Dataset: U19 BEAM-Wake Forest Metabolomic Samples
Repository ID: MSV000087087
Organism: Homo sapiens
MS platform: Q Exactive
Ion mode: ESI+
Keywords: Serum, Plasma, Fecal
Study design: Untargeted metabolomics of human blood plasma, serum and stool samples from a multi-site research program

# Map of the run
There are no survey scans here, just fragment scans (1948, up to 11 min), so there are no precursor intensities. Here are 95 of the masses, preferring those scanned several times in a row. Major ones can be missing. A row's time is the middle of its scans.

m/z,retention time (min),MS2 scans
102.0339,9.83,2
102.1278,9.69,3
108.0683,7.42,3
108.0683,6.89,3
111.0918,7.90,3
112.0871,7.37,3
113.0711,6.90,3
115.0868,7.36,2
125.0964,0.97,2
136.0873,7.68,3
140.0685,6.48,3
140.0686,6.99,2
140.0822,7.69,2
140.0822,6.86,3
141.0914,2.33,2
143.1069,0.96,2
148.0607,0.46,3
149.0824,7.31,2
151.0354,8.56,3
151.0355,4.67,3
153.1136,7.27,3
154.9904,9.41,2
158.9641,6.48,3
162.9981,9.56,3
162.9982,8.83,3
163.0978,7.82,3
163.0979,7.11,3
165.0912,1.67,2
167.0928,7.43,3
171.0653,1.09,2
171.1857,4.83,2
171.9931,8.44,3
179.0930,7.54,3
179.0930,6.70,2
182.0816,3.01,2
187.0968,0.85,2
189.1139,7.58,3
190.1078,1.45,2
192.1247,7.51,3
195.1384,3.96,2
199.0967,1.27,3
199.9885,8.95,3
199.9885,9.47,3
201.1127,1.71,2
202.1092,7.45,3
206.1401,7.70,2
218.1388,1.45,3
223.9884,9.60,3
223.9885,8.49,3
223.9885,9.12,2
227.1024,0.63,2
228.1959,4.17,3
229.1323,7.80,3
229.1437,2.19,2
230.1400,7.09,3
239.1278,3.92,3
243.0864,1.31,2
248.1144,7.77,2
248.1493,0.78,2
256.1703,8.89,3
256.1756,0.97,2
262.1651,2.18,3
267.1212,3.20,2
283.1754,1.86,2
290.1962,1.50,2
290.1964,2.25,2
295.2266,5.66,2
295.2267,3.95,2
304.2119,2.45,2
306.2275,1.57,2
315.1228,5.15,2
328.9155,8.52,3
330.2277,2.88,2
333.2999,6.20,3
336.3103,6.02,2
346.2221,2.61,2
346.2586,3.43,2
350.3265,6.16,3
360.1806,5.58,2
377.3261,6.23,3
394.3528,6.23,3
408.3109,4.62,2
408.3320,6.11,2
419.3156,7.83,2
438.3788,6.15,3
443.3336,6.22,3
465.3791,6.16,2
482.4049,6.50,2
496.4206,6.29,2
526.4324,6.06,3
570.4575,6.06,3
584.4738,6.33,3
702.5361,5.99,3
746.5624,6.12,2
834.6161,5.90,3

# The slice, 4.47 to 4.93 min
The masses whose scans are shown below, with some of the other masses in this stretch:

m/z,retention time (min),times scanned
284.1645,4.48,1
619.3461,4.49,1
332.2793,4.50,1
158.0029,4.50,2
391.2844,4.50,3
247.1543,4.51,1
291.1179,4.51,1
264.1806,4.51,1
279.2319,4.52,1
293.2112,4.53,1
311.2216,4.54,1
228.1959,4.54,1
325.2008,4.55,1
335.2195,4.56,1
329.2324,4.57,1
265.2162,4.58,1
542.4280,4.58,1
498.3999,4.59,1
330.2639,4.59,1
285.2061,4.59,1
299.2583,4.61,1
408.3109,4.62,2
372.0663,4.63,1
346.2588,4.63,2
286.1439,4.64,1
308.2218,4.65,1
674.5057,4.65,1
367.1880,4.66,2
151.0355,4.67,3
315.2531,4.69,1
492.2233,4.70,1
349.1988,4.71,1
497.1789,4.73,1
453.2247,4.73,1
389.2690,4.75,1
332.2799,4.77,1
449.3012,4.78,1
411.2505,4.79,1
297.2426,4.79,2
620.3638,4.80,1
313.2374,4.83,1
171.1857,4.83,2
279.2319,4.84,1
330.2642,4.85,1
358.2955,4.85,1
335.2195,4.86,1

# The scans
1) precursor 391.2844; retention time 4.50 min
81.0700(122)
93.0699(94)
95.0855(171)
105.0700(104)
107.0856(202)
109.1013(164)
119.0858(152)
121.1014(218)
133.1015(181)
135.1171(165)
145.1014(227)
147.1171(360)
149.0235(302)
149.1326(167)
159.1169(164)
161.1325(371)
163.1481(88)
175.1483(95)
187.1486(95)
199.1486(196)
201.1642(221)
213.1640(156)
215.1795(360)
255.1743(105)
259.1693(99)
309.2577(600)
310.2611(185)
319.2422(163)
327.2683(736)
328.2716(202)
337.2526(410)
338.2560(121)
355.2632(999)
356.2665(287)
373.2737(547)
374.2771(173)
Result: Level 2: 12-Ketolithocholic acid | C24H38O4 | [M+H]+ | CC(CCC(=O)O)C1CCC2C3CCC4CC(O)CCC4(C)C3CC(=O)C12C A positional isomer or stereoisomer could give the same spectrum.
Fragment ions: 95.0855 = C7H11+; 105.0700 = C8H9+; 107.0856 = C8H11+; 109.1013 = C8H13+; 119.0858 = C9H11+; 121.1014 = C9H13+; 133.1015 = C10H13+; 135.1171 = C10H15+; 145.1014 = C11H13+; 147.1171 = C11H15+; 149.1326 = C11H17+; 159.1169 = C12H15+; 161.1325 = C12H17+; 163.1481 = C12H19+; 175.1483 = C13H19+; 187.1486 = C14H19+; 199.1486 = C15H19+; 201.1642 = C15H21+; 213.1640 = C16H21+; 215.1795 = C16H23+; 259.1693 = C17H23O2+; 309.2577 = C23H33+; 319.2422 = C24H31+; 327.2683 = C23H35O+ (loss of CH2O2 + H2O); 337.2526 = C24H33O+ (loss of 3 H2O); 355.2632 = C24H35O2+ (loss of 2 H2O); 373.2737 = C24H37O3+ (loss of H2O)

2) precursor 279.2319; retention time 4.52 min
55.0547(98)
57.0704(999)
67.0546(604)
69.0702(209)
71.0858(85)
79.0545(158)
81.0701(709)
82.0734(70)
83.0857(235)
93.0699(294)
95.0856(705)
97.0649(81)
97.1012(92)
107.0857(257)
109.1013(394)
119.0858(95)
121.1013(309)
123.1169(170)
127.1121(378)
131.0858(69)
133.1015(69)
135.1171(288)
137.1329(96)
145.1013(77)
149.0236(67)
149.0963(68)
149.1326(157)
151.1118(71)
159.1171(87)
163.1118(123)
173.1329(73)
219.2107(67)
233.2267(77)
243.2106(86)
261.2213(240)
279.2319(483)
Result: The ion is C18H31O2+. Possibly formed in the source. (p = 1.00).
Fragment ions: 55.0547 = C4H7+; 57.0704 = C4H9+; 67.0546 = C5H7+; 69.0702 = C5H9+; 71.0858 = C5H11+; 79.0545 = C6H7+; 81.0701 = C6H9+; 83.0857 = C6H11+; 93.0699 = C7H9+; 95.0856 = C7H11+; 97.0649 = C6H9O+; 97.1012 = C7H13+; 107.0857 = C8H11+; 109.1013 = C8H13+; 119.0858 = C9H11+; 121.1013 = C9H13+; 123.1169 = C9H15+; 127.1121 = C8H15O+; 131.0858 = C10H11+; 133.1015 = C10H13+; 135.1171 = C10H15+; 137.1329 = C10H17+; 145.1013 = C11H13+; 149.0963 = C10H13O+; 149.1326 = C11H17+; 151.1118 = C10H15O+; 163.1118 = C11H15O+; 219.2107 = C16H27+ (loss of C2H4O2); 233.2267 = C17H29+ (loss of CH2O2); 243.2106 = C18H27+ (loss of 2 H2O); 261.2213 = C18H29O+ (loss of H2O); 279.2319 = precursor

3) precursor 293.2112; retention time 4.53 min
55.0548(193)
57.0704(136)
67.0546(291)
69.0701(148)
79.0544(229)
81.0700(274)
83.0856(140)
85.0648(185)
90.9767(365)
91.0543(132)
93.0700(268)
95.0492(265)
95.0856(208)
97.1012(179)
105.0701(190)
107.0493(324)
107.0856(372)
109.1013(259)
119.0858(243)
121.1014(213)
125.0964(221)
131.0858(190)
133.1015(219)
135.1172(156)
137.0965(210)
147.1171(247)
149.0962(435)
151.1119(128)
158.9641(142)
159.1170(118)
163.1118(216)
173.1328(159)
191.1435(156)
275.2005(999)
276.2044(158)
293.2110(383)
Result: The ion is C18H29O3+. (p = 1.00). Class: Fatty Acyls.
Fragment ions: 55.0548 = C4H7+; 57.0704 = C4H9+; 67.0546 = C5H7+; 69.0701 = C5H9+; 79.0544 = C6H7+; 81.0700 = C6H9+; 83.0856 = C6H11+; 85.0648 = C5H9O+; 91.0543 = C7H7+; 93.0700 = C7H9+; 95.0492 = C6H7O+; 95.0856 = C7H11+; 97.1012 = C7H13+; 105.0701 = C8H9+; 107.0493 = C7H7O+; 107.0856 = C8H11+; 109.1013 = C8H13+; 119.0858 = C9H11+; 121.1014 = C9H13+; 125.0964 = C8H13O+; 131.0858 = C10H11+; 133.1015 = C10H13+; 135.1172 = C10H15+; 137.0965 = C9H13O+; 147.1171 = C11H15+; 149.0962 = C10H13O+; 151.1119 = C10H15O+; 159.1170 = C12H15+; 163.1118 = C11H15O+; 173.1328 = C13H17+; 191.1435 = C13H19O+; 275.2005 = C18H27O2+ (loss of H2O); 293.2110 = precursor

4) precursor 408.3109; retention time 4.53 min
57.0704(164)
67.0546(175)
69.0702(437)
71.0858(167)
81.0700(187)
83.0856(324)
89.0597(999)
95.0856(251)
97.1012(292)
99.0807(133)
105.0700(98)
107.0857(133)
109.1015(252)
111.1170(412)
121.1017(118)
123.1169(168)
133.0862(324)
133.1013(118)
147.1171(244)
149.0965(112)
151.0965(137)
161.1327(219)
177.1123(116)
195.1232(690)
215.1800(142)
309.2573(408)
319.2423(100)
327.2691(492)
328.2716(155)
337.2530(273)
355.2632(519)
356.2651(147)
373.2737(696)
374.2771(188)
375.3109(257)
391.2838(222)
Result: C24H42NO4+; most likely C24H38O4 as [M+NH4]+. No structure assigned. (p = 0.98).
Fragment ions: 57.0704 = C4H9+; 67.0546 = C5H7+; 69.0702 = C5H9+; 71.0858 = C5H11+; 81.0700 = C6H9+; 83.0856 = C6H11+; 95.0856 = C7H11+; 97.1012 = C7H13+; 99.0807 = C6H11O+; 105.0700 = C8H9+; 107.0857 = C8H11+; 109.1015 = C8H13+; 111.1170 = C8H15+; 121.1017 = C9H13+; 123.1169 = C9H15+; 133.1013 = C10H13+; 147.1171 = C11H15+; 149.0965 = C10H13O+; 151.0965 = C6H15O4+; 161.1327 = C12H17+; 215.1800 = C16H23+; 309.2573 = C23H33+; 319.2423 = C24H31+; 327.2691 = C23H35O+; 337.2530 = C24H33O+; 355.2632 = C24H35O2+ (loss of 2 H2O + NH3); 373.2737 = C24H37O3+ (loss of H2O + NH3); 391.2838 = C24H39O4+ (loss of NH3)

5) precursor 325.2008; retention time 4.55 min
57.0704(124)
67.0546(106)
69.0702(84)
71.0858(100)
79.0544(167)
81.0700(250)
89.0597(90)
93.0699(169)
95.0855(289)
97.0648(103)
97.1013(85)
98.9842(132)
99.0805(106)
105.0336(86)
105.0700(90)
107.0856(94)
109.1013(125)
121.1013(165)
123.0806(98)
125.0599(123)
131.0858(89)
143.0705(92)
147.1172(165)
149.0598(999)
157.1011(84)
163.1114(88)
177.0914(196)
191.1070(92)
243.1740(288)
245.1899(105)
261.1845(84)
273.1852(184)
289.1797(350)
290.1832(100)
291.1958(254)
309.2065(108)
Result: Best ion formula, uncertain: C18H29O5+. (p = 0.88).
Fragment ions: 57.0704 = C4H9+; 67.0546 = C5H7+; 69.0702 = C5H9+; 71.0858 = C5H11+; 79.0544 = C6H7+; 81.0700 = C6H9+; 93.0699 = C7H9+; 95.0855 = C7H11+; 97.0648 = C6H9O+; 97.1013 = C7H13+; 99.0805 = C6H11O+; 105.0336 = C7H5O+; 105.0700 = C8H9+; 107.0856 = C8H11+; 109.1013 = C8H13+; 121.1013 = C9H13+; 123.0806 = C8H11O+; 125.0599 = C7H9O2+; 131.0858 = C10H11+; 143.0705 = C7H11O3+; 147.1172 = C11H15+; 149.0598 = C9H9O2+; 157.1011 = C12H13+; 163.1114 = C11H15O+; 177.0914 = C11H13O2+; 191.1070 = C12H15O2+; 243.1740 = C17H23O+; 245.1899 = C17H25O+ (loss of CH4O4); 261.1845 = C17H25O2+ (loss of CH2O2 + H2O); 289.1797 = C18H25O3+ (loss of 2 H2O)

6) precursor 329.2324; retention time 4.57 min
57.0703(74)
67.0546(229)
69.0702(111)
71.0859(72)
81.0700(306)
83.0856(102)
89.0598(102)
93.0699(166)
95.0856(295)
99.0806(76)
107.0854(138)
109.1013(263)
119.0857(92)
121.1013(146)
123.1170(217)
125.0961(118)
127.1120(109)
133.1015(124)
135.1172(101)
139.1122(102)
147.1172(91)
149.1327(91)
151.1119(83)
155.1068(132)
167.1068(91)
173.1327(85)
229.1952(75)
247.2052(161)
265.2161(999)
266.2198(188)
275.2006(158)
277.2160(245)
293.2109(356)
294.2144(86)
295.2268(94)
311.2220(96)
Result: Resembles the [M+H]+ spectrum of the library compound (O=C(O)CCCCCCCCCCC(=O)CCCCC(=O)O, m/z 315.2166); the precursor differs by +CH2. Ion C18H33O5+, neutral C18H32O5. The formula is firmer than the structure.
Fragment ions: 67.0546 = C5H7+; 69.0702 = C5H9+; 81.0700 = C6H9+; 83.0856 = C6H11+; 93.0699 = C7H9+; 95.0856 = C7H11+; 99.0806 = C6H11O+; 107.0854 = C8H11+; 109.1013 = C8H13+; 119.0857 = C9H11+; 121.1013 = C9H13+; 123.1170 = C9H15+; 125.0961 = C8H13O+; 133.1015 = C10H13+; 135.1172 = C10H15+; 147.1172 = C11H15+; 149.1327 = C11H17+; 151.1119 = C10H15O+; 155.1068 = C9H15O2+; 173.1327 = C13H17+; 229.1952 = C17H25+; 247.2052 = C17H27O+; 265.2161 = C17H29O2+ (loss of CH2O2 + H2O); 275.2006 = C18H27O2+ (loss of 3 H2O); 293.2109 = C18H29O3+ (loss of 2 H2O); 311.2220 = C18H31O4+ (loss of H2O)

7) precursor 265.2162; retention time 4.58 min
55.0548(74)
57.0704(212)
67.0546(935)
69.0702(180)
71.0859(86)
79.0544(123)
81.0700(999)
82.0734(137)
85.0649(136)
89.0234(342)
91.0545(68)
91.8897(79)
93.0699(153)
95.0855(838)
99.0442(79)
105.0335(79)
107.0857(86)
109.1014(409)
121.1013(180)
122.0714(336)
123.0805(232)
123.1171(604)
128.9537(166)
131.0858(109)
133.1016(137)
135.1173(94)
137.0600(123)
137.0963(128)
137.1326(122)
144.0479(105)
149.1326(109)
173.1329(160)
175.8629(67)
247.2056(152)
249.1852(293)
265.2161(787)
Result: The ion is C17H29O2+. (p = 1.00).
Fragment ions: 55.0548 = C4H7+; 57.0704 = C4H9+; 67.0546 = C5H7+; 69.0702 = C5H9+; 71.0859 = C5H11+; 79.0544 = C6H7+; 81.0700 = C6H9+; 85.0649 = C5H9O+; 91.0545 = C7H7+; 93.0699 = C7H9+; 95.0855 = C7H11+; 99.0442 = C5H7O2+; 105.0335 = C7H5O+; 107.0857 = C8H11+; 109.1014 = C8H13+; 121.1013 = C9H13+; 123.0805 = C8H11O+; 123.1171 = C9H15+; 131.0858 = C10H11+; 133.1016 = C10H13+; 135.1173 = C10H15+; 137.0600 = C8H9O2+; 137.0963 = C9H13O+; 137.1326 = C10H17+; 149.1326 = C11H17+; 247.2056 = C17H27O+ (loss of H2O); 249.1852 = C16H25O2+ (loss of CH4); 265.2161 = precursor

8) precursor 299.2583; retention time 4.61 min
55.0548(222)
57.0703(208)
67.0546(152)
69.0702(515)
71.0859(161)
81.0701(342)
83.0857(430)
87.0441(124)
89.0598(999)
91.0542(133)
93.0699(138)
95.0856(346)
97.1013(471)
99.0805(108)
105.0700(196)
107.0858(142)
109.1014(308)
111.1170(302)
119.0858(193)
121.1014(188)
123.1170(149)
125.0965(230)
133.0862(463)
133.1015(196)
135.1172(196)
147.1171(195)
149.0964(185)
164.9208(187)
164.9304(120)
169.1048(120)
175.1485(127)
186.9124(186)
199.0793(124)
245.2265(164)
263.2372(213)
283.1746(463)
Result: The ion is C18H35O3+. (p = 1.00).
Fragment ions: 55.0548 = C4H7+; 57.0703 = C4H9+; 67.0546 = C5H7+; 69.0702 = C5H9+; 71.0859 = C5H11+; 81.0701 = C6H9+; 83.0857 = C6H11+; 87.0441 = C4H7O2+; 91.0542 = C7H7+; 93.0699 = C7H9+; 95.0856 = C7H11+; 97.1013 = C7H13+; 99.0805 = C6H11O+; 105.0700 = C8H9+; 107.0858 = C8H11+; 109.1014 = C8H13+; 111.1170 = C8H15+; 119.0858 = C9H11+; 121.1014 = C9H13+; 123.1170 = C9H15+; 125.0965 = C8H13O+; 133.1015 = C10H13+; 135.1172 = C10H15+; 147.1171 = C11H15+; 149.0964 = C10H13O+; 245.2265 = C18H29+ (loss of 3 H2O); 263.2372 = C18H31O+ (loss of 2 H2O)

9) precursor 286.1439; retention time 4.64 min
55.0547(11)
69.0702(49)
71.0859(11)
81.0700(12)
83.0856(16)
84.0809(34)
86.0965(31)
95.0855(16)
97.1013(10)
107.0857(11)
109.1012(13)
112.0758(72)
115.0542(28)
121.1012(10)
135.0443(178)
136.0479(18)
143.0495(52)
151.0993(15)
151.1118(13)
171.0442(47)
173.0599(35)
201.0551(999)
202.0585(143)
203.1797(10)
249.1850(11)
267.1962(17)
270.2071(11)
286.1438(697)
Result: Level 2: Piperine | C17H19NO3 | [M+H]+ | O=C(C=CC=Cc1ccc2c(c1)OCO2)N1CCCCC1 Regioisomers cannot be ruled out by MS2.
Fragment ions: 69.0702 = C5H9+; 84.0809 = C5H10N+ tetrahydropyridinium (piperidine type); 86.0965 = C5H12N+; 112.0758 = C6H10NO+; 115.0542 = C9H7+; 135.0443 = C8H7O2+; 143.0495 = C10H7O+; 171.0442 = C11H7O2+; 173.0599 = C11H9O2+; 201.0551 = C12H9O3+ (loss of C5H11N); 286.1438 = precursor

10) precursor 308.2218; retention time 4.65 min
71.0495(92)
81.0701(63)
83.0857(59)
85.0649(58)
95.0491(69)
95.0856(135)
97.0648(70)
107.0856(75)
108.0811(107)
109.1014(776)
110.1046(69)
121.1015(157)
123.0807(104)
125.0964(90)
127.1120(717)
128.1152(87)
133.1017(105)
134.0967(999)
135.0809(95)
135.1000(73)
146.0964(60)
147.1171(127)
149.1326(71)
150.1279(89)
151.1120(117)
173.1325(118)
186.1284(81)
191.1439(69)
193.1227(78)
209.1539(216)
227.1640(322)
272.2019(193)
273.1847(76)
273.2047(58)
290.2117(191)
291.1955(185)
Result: The ion is C18H30NO3+. (p = 0.99).
Fragment ions: 71.0495 = C4H7O+; 81.0701 = C6H9+; 83.0857 = C6H11+; 85.0649 = C5H9O+; 95.0491 = C6H7O+; 95.0856 = C7H11+; 97.0648 = C6H9O+; 107.0856 = C8H11+; 108.0811 = C7H10N+; 109.1014 = C8H13+; 121.1015 = C9H13+; 123.0807 = C8H11O+; 125.0964 = C8H13O+; 127.1120 = C8H15O+; 133.1017 = C10H13+; 134.0967 = C9H12N+; 135.0809 = C9H11O+; 146.0964 = C10H12N+; 147.1171 = C11H15+; 149.1326 = C11H17+; 150.1279 = C10H16N+; 151.1120 = C10H15O+; 173.1325 = C13H17+; 191.1439 = C13H19O+; 193.1227 = C12H17O2+; 209.1539 = C13H21O2+ (loss of C5H9NO); 227.1640 = C13H23O3+ (loss of C5H7N); 272.2019 = C18H26NO+ (loss of 2 H2O); 273.1847 = C18H25O2+ (loss of H2O + NH3); 290.2117 = C18H28NO2+ (loss of H2O); 291.1955 = C18H27O3+ (loss of NH3)

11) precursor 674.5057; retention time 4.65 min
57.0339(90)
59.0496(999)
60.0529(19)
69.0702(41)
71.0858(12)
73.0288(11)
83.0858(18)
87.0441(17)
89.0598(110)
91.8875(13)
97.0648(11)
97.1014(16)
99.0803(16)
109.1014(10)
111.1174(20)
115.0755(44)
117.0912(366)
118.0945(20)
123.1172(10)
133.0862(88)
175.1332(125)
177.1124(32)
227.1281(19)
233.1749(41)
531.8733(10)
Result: PPG (11), CC(O)COC(C)COC(C)COC(C)COC(C)COC(C)COC(C)COC(C)COC(C)COC(C)COC(C)CO; C33H68O12, [M+NH4]+. No standard was run. (p = 0.92). Class: Organooxygen compounds.
Fragment ions: 57.0339 = C3H5O+; 59.0496 = C3H7O+; 69.0702 = C5H9+; 89.0598 = C4H9O2+; 115.0755 = C6H11O2+; 117.0912 = C6H13O2+; 133.0862 = C6H13O3+; 175.1332 = C9H19O3+; 233.1749 = C12H25O4+
Structure candidates for C33H68O12 [M+NH4]+, most likely first: 92% PPG (11), CC(O)COC(C)COC(C)COC(C)COC(C)COC(C)COC(C)COC(C)COC(C)COC(C)COC(C)CO; 8% not listed

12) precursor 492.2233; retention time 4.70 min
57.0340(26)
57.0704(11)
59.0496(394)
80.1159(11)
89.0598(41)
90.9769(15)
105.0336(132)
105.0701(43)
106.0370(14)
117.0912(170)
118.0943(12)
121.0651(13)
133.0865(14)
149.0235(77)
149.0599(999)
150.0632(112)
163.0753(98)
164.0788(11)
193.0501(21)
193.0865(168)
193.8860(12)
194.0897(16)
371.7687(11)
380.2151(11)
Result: C25H34NO9+; most likely C25H30O9 as [M+NH4]+. No structure assigned. (p = 0.98).
Fragment ions: 59.0496 = C3H7O+; 89.0598 = C4H9O2+; 105.0336 = C7H5O+; 105.0701 = C8H9+; 117.0912 = C6H13O2+; 149.0235 = C8H5O3+; 149.0599 = C9H9O2+; 163.0753 = C10H11O2+; 193.0865 = C11H13O3+

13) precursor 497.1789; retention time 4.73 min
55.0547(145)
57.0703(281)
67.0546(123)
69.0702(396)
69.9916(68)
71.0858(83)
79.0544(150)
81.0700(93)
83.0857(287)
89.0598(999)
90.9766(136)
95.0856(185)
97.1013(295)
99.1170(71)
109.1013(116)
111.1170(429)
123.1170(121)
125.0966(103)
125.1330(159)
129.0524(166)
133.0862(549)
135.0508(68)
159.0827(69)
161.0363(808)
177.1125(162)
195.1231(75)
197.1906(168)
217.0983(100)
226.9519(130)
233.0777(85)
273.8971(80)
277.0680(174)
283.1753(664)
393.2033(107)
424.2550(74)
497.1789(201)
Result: Comes out with scan 12, and together they fit one molecule, C25H30O9, as [M+NH4]+ there and [M+Na]+ here. That would make the ion C25H30NaO9+.
Fragment ions: 55.0547 = C4H7+; 57.0703 = C4H9+; 67.0546 = C5H7+; 69.0702 = C5H9+; 71.0858 = C5H11+; 79.0544 = C6H7+; 81.0700 = C6H9+; 83.0857 = C6H11+; 89.0598 = C4H9O2+; 95.0856 = C7H11+; 97.1013 = C7H13+; 99.1170 = C7H15+; 109.1013 = C8H13+; 111.1170 = C8H15+; 123.1170 = C9H15+; 125.0966 = C8H13O+; 125.1330 = C9H17+; 129.0524 = C4H10NaO3+; 133.0862 = C6H13O3+; 177.1125 = C8H17O4+; 195.1231 = C8H19O5+; 197.1906 = C13H25O+; 277.0680 = C12H14NaO6+; 497.1789 = precursor

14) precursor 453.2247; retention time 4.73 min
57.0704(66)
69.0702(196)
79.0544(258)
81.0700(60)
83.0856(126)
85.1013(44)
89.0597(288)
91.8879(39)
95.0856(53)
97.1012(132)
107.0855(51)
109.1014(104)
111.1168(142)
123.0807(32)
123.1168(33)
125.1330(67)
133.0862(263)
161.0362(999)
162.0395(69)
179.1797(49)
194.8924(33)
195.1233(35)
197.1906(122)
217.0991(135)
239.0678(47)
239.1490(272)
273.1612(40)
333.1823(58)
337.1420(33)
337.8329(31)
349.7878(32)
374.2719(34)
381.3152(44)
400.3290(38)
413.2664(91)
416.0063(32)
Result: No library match. Formula candidates: C20H38O9P+, score 0.42; C25H34NaO6+, score 0.10. Small ions: 133.0862 C6H13O3+, 125.1330 C9H17+, 111.1168 C8H15+, 109.1014 C8H13+, 107.0855 C8H11+, 97.1012 C7H13+, 95.0856 C7H11+, 89.0597 C4H9O2+, 83.0856 C6H11+, 81.0700 C6H9+, 79.0544 C6H7+, 69.0702 C5H9+, 57.0704 C4H9+. Commonly read as 133.0862 (polyethylene glycol unit), 89.0597 (polyethylene glycol unit), though other structures fit.

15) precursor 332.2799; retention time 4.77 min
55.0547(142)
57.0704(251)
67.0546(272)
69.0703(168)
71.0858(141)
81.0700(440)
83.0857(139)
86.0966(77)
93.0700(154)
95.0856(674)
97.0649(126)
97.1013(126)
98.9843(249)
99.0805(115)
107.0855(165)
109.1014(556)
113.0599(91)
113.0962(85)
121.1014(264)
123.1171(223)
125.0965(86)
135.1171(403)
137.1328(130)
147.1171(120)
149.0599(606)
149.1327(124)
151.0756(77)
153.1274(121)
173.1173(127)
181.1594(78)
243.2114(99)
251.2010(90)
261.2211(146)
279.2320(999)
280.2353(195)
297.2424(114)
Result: C18H38NO4+; most likely C18H34O4 as [M+NH4]+. No structure assigned. (p = 0.96).
Fragment ions: 55.0547 = C4H7+; 57.0704 = C4H9+; 67.0546 = C5H7+; 69.0703 = C5H9+; 71.0858 = C5H11+; 81.0700 = C6H9+; 83.0857 = C6H11+; 93.0700 = C7H9+; 95.0856 = C7H11+; 97.0649 = C6H9O+; 97.1013 = C7H13+; 99.0805 = C6H11O+; 107.0855 = C8H11+; 109.1014 = C8H13+; 113.0599 = C6H9O2+; 113.0962 = C7H13O+; 121.1014 = C9H13+; 123.1171 = C9H15+; 125.0965 = C8H13O+; 135.1171 = C10H15+; 137.1328 = C10H17+; 147.1171 = C11H15+; 149.1327 = C11H17+; 151.0756 = C9H11O2+; 153.1274 = C10H17O+; 173.1173 = C9H17O3+; 181.1594 = C12H21O+; 243.2114 = C18H27+; 251.2010 = C16H27O2+; 261.2211 = C18H29O+; 279.2320 = C18H31O2+ (loss of 2 H2O + NH3); 297.2424 = C18H33O3+ (loss of H2O + NH3)

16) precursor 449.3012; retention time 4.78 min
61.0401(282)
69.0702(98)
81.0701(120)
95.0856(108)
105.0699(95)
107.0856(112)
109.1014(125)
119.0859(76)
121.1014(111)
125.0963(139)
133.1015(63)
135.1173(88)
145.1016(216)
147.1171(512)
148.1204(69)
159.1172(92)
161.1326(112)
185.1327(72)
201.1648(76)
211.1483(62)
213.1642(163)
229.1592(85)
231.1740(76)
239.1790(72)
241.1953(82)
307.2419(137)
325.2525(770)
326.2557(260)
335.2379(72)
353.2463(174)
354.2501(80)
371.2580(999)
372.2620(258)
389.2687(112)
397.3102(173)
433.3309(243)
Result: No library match. Formula candidates: C25H41N2O5+, score 0.69. Under C25H41N2O5+: assigned product ions: 389.2687 C24H37O4+, 371.2580 C24H35O3+, 335.2379 C24H31O+, 325.2525 C23H33O+, 307.2419 C23H31+, 241.1953 C18H25+, 239.1790 C18H23+, 231.1740 C16H23O+, 229.1592 C16H21O+, 213.1642 C16H21+, 211.1483 C16H19+, 201.1648 C15H21+, 185.1327 C14H17+, 161.1326 C12H17+, 159.1172 C12H15+, 147.1171 C11H15+, 145.1016 C11H13+, 135.1173 C10H15+, 133.1015 C10H13+, 125.0963 C8H13O+, 121.1014 C9H13+, 119.0859 C9H11+, 109.1014 C8H13+, 107.0856 C8H11+, 105.0699 C8H9+, 95.0856 C7H11+, 81.0701 C6H9+, 69.0702 C5H9+.

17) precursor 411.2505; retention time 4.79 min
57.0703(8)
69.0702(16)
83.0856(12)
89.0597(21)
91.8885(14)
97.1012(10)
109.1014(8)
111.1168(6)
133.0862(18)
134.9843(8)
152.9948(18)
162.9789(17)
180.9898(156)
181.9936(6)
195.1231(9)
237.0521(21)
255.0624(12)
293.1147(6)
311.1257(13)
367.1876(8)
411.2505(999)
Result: The ion is C24H36NaO4+. Another ion of the same compound would help confirm this. (p = 0.95).
Fragment ions: 57.0703 = C4H9+; 69.0702 = C5H9+; 83.0856 = C6H11+; 97.1012 = C7H13+; 109.1014 = C8H13+; 255.0624 = C13H12NaO4+; 311.1257 = C17H20NaO4+; 367.1876 = C21H28NaO4+ (loss of C3H8); 411.2505 = precursor

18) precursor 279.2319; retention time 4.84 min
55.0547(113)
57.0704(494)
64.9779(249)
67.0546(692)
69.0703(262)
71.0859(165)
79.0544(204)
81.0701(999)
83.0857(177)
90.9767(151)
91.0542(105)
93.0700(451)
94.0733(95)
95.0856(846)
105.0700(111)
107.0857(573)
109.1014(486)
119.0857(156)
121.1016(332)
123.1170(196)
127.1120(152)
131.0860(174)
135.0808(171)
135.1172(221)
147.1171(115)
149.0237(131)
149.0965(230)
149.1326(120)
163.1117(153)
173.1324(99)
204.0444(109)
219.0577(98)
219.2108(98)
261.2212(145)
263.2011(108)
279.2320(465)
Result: The ion is C18H31O2+. (p = 1.00).
Fragment ions: 55.0547 = C4H7+; 57.0704 = C4H9+; 67.0546 = C5H7+; 69.0703 = C5H9+; 71.0859 = C5H11+; 79.0544 = C6H7+; 81.0701 = C6H9+; 83.0857 = C6H11+; 91.0542 = C7H7+; 93.0700 = C7H9+; 95.0856 = C7H11+; 105.0700 = C8H9+; 107.0857 = C8H11+; 109.1014 = C8H13+; 119.0857 = C9H11+; 121.1016 = C9H13+; 123.1170 = C9H15+; 127.1120 = C8H15O+; 131.0860 = C10H11+; 135.0808 = C9H11O+; 135.1172 = C10H15+; 147.1171 = C11H15+; 149.0965 = C10H13O+; 149.1326 = C11H17+; 163.1117 = C11H15O+; 219.2108 = C16H27+ (loss of C2H4O2); 261.2212 = C18H29O+ (loss of H2O); 263.2011 = C17H27O2+ (loss of CH4); 279.2320 = precursor

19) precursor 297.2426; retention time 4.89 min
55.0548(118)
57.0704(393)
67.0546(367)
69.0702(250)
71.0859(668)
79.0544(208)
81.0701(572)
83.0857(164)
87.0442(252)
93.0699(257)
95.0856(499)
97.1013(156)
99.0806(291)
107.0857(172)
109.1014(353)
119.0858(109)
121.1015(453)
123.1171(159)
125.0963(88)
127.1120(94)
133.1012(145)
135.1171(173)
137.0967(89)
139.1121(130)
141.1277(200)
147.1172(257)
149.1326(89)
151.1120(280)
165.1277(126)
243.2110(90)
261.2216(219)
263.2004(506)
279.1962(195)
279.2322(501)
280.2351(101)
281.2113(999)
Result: Elutes with scan 15, and together they fit one molecule, C18H34O4, as [M+NH4]+ there and [M+H-H2O]+ here. That would make the ion C18H33O3+.
Fragment ions: 55.0548 = C4H7+; 57.0704 = C4H9+; 67.0546 = C5H7+; 69.0702 = C5H9+; 71.0859 = C5H11+; 79.0544 = C6H7+; 81.0701 = C6H9+; 83.0857 = C6H11+; 87.0442 = C4H7O2+; 93.0699 = C7H9+; 95.0856 = C7H11+; 97.1013 = C7H13+; 99.0806 = C6H11O+; 107.0857 = C8H11+; 109.1014 = C8H13+; 119.0858 = C9H11+; 121.1015 = C9H13+; 123.1171 = C9H15+; 125.0963 = C8H13O+; 127.1120 = C8H15O+; 133.1012 = C10H13+; 135.1171 = C10H15+; 137.0967 = C9H13O+; 139.1121 = C9H15O+; 141.1277 = C9H17O+; 147.1172 = C11H15+; 149.1326 = C11H17+; 151.1120 = C10H15O+; 165.1277 = C11H17O+; 243.2110 = C18H27+ (loss of 3 H2O); 261.2216 = C18H29O+ (loss of 2 H2O); 263.2004 = C17H27O2+; 279.2322 = C18H31O2+ (loss of H2O); 281.2113 = C17H29O3+ (loss of CH4)

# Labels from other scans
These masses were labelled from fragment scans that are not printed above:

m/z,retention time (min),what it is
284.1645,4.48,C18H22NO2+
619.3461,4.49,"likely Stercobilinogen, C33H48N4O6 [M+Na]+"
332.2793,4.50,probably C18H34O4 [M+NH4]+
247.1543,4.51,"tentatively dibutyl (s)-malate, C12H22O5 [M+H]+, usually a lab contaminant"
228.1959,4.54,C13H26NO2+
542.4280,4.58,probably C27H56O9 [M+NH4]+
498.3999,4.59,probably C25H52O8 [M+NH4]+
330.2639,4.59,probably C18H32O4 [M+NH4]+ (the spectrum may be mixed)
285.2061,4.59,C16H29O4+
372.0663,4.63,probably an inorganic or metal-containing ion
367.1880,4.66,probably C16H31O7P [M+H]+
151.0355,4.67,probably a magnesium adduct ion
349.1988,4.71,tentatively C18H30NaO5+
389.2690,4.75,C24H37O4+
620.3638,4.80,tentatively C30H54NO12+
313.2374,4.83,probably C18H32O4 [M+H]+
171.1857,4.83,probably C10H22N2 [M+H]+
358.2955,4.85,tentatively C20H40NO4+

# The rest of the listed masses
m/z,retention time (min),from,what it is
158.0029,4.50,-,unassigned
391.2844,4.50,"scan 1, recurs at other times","putatively 12-Ketolithocholic acid, C24H38O4 [M+H]+ (perhaps background, or a peak's tail)"
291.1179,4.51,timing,"probably [M+2Na-H]+ of the molecule that gives 247.1543 (tentatively dibutyl (s)-malate), usually a lab contaminant"
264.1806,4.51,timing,"probably [M+NH4]+ of the molecule that gives 247.1543 (tentatively dibutyl (s)-malate), usually a lab contaminant"
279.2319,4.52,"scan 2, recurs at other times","C18H31O2+ (perhaps background, or a peak's tail)"
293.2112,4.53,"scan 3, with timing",probably [M+H-2H2O]+ of the molecule that gives 329.2324 (C18H32O5)
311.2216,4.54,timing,probably [M+H-H2O]+ of the molecule that gives 329.2324 (C18H32O5)
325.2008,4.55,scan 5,tentatively C18H29O5+
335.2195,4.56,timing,probably [M+Na]+ of the molecule that gives 330.2639 (C18H32O4)
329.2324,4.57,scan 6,probably C18H32O5 [M+H]+
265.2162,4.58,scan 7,C17H29O2+
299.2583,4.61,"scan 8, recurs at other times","C18H35O3+ (perhaps background, or a peak's tail)"
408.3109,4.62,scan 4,probably C24H38O4 [M+NH4]+
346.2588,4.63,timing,probably [M+NH4]+ of the molecule that gives 329.2324 (C18H32O5)
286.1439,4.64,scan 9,"putatively Piperine, C17H19NO3 [M+H]+"
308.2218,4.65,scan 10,C18H30NO3+
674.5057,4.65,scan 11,"PPG (11), C33H68O12 [M+NH4]+, usually a lab contaminant"
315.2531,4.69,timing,probably [M+H]+ of the molecule that gives 332.2799 (C18H34O4)
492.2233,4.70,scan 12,probably C25H30O9 [M+NH4]+
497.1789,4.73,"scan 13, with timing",probably [M+Na]+ of the molecule that gives 492.2233 (C25H30O9)
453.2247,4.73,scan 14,unassigned
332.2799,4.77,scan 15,probably C18H34O4 [M+NH4]+
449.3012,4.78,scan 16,unassigned
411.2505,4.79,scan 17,probably C24H36NaO4+
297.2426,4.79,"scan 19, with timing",probably [M+H-H2O]+ of the molecule that gives 332.2799 (C18H34O4)
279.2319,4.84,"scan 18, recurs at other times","C18H31O2+ (perhaps background, or a peak's tail)"
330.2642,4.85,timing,probably [M+NH4]+ of the molecule that gives 313.2374 (C18H32O4)
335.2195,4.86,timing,probably [M+Na]+ of the molecule that gives 313.2374 (C18H32O4)

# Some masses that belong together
- At 4.51 min, 3 masses probably come from one molecule, tentatively dibutyl (s)-malate (C12H22O5), usually a lab contaminant: 247.1543 [M+H]+, 264.1806 [M+NH4]+ and 291.1179 [M+2Na-H]+.
- At 4.57 min, 4 masses probably come from one molecule, C18H32O5: 329.2324 [M+H]+, 346.2588 [M+NH4]+, 311.2216 [M+H-H2O]+ and 293.2112 [M+H-2H2O]+.
- At 4.59 min, 2 masses probably come from one molecule, C18H32O4: 330.2639 [M+NH4]+ and 335.2195 [M+Na]+.
- At 4.70 min, 2 masses probably come from one molecule, C25H30O9: 492.2233 [M+NH4]+ and 497.1789 [M+Na]+.
- At 4.77 min, 3 masses probably come from one molecule, C18H34O4: 332.2799 [M+NH4]+, 315.2531 [M+H]+ and 297.2426 [M+H-H2O]+.
- At 4.83 min, 3 masses probably come from one molecule, C18H32O4: 313.2374 [M+H]+, 335.2195 [M+Na]+ and 330.2642 [M+NH4]+.